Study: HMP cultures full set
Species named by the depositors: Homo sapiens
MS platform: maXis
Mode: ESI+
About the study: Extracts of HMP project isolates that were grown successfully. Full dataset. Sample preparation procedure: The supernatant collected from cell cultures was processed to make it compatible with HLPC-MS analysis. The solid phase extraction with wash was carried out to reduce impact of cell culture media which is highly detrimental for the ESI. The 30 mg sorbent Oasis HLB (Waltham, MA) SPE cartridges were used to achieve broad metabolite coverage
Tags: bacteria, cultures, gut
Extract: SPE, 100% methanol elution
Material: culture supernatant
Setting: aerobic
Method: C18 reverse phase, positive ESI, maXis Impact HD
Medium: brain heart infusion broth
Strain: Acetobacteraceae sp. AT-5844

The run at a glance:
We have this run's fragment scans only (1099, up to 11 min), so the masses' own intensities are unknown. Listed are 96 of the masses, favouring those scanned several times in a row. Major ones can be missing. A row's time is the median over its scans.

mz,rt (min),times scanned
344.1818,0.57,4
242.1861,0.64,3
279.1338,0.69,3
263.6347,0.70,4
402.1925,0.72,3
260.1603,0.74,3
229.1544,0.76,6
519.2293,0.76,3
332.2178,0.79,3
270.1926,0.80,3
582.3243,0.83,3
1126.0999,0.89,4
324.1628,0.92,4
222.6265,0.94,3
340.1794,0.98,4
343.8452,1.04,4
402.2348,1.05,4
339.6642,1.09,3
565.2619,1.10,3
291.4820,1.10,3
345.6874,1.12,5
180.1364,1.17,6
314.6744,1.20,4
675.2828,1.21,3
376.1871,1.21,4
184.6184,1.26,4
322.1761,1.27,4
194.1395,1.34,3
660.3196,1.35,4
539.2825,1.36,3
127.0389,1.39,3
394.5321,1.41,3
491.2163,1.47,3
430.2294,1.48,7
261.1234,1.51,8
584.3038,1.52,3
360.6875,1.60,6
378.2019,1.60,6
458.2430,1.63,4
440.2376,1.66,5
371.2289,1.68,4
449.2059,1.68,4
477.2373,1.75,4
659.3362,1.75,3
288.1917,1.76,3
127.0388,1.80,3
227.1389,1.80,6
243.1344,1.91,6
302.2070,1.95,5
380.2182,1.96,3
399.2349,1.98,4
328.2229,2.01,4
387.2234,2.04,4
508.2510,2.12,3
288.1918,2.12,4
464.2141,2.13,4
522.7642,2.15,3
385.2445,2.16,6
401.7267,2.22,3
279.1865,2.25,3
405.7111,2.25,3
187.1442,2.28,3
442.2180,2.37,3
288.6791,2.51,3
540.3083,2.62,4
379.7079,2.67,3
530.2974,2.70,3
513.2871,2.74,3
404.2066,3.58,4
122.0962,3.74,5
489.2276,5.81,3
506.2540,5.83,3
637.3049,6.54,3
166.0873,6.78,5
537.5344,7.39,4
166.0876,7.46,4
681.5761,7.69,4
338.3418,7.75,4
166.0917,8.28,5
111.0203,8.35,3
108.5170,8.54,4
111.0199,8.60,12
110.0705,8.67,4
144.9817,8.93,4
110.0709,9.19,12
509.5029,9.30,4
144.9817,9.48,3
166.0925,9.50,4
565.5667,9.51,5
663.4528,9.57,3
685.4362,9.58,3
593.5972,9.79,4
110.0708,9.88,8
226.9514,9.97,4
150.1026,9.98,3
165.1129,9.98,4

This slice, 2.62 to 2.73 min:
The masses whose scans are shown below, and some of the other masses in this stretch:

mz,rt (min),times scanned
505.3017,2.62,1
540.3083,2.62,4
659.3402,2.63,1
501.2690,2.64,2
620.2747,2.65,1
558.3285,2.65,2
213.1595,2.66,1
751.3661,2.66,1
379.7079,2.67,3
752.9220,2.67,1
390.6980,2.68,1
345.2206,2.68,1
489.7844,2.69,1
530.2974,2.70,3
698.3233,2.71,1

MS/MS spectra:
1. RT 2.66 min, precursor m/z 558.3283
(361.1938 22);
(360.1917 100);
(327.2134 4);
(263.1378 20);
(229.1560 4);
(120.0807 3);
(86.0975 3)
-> [M+H]+ of C29H43N5O6; probably CC(C)C(N)C(=O)NC(C(=O)N1CCCC1C(=O)N1CCCC1C(=O)NC(Cc1ccccc1)C(=O)O)C(C)C or a near isomer. Class: Polypeptides.
Peak formulas, by exact mass:
- 360.1917 C19H26N3O4+
- 263.1378 C14H19N2O3+

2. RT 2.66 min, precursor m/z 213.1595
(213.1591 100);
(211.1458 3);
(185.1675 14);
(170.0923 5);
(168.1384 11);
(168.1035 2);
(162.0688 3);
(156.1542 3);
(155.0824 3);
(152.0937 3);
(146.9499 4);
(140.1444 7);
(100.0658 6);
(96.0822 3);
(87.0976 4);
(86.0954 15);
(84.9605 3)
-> Best ion formula, uncertain: C11H21N2O2+.

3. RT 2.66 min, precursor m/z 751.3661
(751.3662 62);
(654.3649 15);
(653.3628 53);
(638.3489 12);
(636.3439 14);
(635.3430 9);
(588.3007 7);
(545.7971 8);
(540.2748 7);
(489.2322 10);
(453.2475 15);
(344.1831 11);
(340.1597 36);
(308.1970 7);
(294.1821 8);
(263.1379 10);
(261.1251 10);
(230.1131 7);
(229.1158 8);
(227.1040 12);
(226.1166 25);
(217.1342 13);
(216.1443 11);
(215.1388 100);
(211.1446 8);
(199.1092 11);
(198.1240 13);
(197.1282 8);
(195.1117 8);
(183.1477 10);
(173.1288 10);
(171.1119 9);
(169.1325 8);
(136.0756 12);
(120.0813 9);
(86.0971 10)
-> [M+H]+ of C38H50N6O10; probably CC(C)C(NC(=O)C1CCCN1C(=O)C(N)Cc1ccc(O)cc1)C(=O)NC(CCC(=O)O)C(=O)N1CCCC1C(=O)NC(Cc1ccccc1)C(=O)O or a near isomer. Class: Carboxylic acids and derivatives. This scan alone may not settle the call.
Peak formulas, by exact mass:
- 751.3662 precursor
- 653.3628 C34H49N6O7+ (loss of C4H2O3)
- 638.3489 C34H48N5O7+
- 308.1970 C16H26N3O3+
- 263.1379 C14H19N2O3+
- 230.1131 C9H16N3O4+
- 227.1040 C11H11N6+
- 217.1342 C13H17N2O+
- 215.1388 C10H19N2O3+
- 211.1446 C11H19N2O2+
- 199.1092 C12H13N3+•
- 198.1240 C9H16N3O2+
- 197.1282 C10H17N2O2+
- 195.1117 C10H15N2O2+
- 183.1477 C10H19N2O+
- 173.1288 C8H17N2O2+
- 171.1119 C8H15N2O2+
- 169.1325 C9H17N2O+
- 136.0756 C8H10NO+
- 120.0813 C8H10N+
- 86.0971 C5H12N+

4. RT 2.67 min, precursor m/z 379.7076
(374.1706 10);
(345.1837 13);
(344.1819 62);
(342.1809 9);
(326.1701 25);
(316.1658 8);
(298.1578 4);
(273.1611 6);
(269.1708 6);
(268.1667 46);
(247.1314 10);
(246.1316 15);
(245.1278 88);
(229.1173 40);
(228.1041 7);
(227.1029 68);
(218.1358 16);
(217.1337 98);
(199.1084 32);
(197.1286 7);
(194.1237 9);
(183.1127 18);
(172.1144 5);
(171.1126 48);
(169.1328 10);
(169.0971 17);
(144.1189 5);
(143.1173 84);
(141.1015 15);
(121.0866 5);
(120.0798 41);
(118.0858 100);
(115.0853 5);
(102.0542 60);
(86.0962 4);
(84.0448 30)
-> Fragments with one fitting formula: 118.0858 C5H12NO2+, 115.0853 C5H11N2O+, 102.0542 C4H8NO2+, 84.0448 C4H6NO+. Often a marker: 84.0448 (glutamate or glutamine fragment); isomers are possible.

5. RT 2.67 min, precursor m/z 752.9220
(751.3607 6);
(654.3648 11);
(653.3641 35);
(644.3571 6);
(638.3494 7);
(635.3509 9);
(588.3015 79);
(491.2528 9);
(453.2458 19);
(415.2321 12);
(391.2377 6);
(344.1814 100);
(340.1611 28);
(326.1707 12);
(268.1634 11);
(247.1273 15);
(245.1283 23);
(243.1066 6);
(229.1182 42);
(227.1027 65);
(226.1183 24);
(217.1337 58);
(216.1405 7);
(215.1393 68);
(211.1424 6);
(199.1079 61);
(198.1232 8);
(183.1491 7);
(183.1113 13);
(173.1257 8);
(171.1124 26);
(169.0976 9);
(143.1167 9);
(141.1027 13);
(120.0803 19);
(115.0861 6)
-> Fragments with one fitting formula: 141.1027 C7H13N2O+, 120.0803 C8H10N+, 115.0861 C5H11N2O+. Often a marker: 120.0803 (phenylalanine immonium); isomers are possible.

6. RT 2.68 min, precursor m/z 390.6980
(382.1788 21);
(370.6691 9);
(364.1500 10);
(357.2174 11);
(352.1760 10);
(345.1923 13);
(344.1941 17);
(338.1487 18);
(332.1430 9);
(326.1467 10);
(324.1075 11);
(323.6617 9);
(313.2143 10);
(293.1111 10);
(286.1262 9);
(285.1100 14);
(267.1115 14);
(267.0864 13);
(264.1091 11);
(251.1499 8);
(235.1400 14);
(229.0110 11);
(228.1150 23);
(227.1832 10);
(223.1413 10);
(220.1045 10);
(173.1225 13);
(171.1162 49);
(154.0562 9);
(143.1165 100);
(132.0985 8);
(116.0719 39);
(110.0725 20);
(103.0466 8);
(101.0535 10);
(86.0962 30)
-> Fragments with one fitting formula: 171.1162 C13H15+, 86.0962 C5H12N+. Often a marker: 86.0962 (leucine or isoleucine immonium); isomers are possible.

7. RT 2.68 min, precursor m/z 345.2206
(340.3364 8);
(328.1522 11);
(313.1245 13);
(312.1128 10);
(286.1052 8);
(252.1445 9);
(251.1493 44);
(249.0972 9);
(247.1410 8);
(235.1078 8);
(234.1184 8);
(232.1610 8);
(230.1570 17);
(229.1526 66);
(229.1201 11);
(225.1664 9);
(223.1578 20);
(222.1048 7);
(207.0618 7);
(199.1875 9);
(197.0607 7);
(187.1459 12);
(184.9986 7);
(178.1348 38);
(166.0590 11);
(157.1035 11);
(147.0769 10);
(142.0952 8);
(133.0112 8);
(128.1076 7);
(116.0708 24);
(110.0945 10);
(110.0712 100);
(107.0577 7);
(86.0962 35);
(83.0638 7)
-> Fragments with one fitting formula: 128.1076 C7H14NO+, 116.0708 C5H10NO2+, 86.0962 C5H12N+. Often a marker: 86.0962 (leucine or isoleucine immonium); isomers are possible. Ranked ion formulas (unconfirmed): C17H33N2O3S+ 0.11.

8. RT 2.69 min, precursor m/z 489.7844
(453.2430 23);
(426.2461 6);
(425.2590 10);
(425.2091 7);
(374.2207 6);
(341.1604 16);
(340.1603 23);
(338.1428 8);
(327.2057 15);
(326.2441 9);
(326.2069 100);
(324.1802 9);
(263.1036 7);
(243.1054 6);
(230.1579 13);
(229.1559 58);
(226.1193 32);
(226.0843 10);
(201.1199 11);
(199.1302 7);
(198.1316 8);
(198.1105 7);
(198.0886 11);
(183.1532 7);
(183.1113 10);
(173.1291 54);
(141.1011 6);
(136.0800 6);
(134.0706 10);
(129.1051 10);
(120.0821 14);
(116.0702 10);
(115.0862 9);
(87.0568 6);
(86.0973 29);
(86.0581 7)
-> Fragments with one fitting formula: 116.0702 C5H10NO2+, 115.0862 C5H11N2O+, 86.0973 C5H12N+. Often a marker: 86.0973 (leucine or isoleucine immonium); isomers are possible.

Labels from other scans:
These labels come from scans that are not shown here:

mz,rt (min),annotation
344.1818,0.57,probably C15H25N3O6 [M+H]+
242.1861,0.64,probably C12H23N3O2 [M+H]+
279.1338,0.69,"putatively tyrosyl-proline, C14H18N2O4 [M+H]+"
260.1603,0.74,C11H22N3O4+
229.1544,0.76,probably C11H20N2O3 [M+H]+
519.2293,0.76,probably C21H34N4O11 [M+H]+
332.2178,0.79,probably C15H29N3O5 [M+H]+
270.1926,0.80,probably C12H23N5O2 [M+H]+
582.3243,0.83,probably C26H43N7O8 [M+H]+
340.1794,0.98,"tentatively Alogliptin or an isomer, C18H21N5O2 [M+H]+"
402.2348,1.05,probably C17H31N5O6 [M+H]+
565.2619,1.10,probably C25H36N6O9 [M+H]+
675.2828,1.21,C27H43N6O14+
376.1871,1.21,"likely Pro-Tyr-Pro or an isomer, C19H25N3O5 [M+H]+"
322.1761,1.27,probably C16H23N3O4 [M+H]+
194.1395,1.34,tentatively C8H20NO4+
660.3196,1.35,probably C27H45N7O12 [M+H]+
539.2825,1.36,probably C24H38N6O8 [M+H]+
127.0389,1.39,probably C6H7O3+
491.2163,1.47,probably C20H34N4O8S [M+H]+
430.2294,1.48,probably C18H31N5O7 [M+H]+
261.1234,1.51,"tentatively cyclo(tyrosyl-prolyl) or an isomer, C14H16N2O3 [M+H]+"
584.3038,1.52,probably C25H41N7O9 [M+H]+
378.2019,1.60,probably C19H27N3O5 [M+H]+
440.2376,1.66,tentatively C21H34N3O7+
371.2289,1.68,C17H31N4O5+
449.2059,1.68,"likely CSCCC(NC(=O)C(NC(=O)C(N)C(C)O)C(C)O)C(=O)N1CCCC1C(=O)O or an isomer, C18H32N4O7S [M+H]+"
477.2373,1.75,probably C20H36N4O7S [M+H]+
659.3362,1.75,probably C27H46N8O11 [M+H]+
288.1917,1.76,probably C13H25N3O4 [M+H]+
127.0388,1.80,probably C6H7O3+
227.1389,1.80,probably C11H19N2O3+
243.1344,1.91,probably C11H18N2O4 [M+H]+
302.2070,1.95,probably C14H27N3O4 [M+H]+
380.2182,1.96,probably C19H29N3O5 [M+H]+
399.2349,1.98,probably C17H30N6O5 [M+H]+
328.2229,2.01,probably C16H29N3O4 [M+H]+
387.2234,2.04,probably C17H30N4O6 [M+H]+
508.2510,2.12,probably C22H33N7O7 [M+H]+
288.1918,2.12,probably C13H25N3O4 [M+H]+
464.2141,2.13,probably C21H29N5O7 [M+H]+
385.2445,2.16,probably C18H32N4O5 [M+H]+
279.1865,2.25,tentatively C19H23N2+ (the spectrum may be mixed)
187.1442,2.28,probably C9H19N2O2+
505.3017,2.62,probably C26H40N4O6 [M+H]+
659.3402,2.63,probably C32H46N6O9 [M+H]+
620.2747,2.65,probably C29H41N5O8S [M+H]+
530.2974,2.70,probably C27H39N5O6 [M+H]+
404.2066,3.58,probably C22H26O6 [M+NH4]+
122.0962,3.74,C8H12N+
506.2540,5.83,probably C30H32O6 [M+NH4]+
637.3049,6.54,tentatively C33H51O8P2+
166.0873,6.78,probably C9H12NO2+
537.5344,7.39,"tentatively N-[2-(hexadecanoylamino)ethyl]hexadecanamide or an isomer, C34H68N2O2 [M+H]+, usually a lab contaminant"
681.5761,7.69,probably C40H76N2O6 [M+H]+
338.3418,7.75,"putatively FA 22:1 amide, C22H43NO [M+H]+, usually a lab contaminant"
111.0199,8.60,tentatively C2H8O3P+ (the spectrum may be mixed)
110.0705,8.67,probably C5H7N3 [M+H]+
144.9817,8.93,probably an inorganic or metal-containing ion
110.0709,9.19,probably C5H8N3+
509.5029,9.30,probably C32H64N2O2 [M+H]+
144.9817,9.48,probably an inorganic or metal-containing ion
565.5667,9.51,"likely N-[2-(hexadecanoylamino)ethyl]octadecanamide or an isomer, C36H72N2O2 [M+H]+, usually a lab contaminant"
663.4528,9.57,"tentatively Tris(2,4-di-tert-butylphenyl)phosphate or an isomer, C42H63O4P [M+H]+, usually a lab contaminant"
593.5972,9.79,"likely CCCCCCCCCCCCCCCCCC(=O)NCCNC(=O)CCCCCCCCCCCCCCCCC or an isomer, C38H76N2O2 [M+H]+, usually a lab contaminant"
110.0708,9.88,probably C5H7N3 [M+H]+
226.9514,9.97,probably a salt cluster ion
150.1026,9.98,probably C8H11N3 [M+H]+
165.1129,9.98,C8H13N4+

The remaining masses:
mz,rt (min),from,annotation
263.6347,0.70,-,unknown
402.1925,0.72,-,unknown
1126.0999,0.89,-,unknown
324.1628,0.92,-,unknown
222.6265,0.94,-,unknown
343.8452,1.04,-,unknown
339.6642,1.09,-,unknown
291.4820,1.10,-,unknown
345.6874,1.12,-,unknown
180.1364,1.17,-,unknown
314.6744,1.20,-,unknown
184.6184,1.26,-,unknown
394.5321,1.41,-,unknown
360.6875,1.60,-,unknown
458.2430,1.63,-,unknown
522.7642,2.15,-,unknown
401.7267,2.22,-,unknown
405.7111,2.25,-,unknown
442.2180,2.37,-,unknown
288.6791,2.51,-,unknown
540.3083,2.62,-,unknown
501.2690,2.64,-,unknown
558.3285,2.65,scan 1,"likely CC(C)C(N)C(=O)NC(C(=O)N1CCCC1C(=O)N1CCCC1C(=O)NC(Cc1ccccc1)C(=O)O)C(C)C or an isomer, C29H43N5O6 [M+H]+"
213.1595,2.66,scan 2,tentatively C11H21N2O2+
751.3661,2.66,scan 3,"likely CC(C)C(NC(=O)C1CCCN1C(=O)C(N)Cc1ccc(O)cc1)C(=O)NC(CCC(=O)O)C(=O)N1CCCC1C(=O)NC(Cc1ccccc1)C(=O)O or an isomer, C38H50N6O10 [M+H]+"
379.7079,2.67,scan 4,unknown
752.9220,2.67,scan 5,unknown
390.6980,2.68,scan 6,unknown
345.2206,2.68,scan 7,unknown
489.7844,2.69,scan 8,unknown
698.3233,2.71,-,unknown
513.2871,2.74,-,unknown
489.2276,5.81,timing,probably [M+H]+ of the molecule that gives 506.2540 (C30H32O6)
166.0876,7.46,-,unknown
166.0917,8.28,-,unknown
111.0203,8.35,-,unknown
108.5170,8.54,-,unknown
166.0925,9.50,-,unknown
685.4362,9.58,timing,"probably [M+Na]+ of the molecule that gives 663.4528 (tentatively Tris(2,4-di-tert-butylphenyl)phosphate or an isomer), usually a lab contaminant"

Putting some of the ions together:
- At 5.83 min, 2 masses probably come from one molecule, C30H32O6: 506.2540 [M+NH4]+ and 489.2276 [M+H]+.
- At 9.57 min, 2 masses probably come from one molecule, tentatively Tris(2,4-di-tert-butylphenyl)phosphate or an isomer (C42H63O4P), usually a lab contaminant: 663.4528 [M+H]+ and 685.4362 [M+Na]+.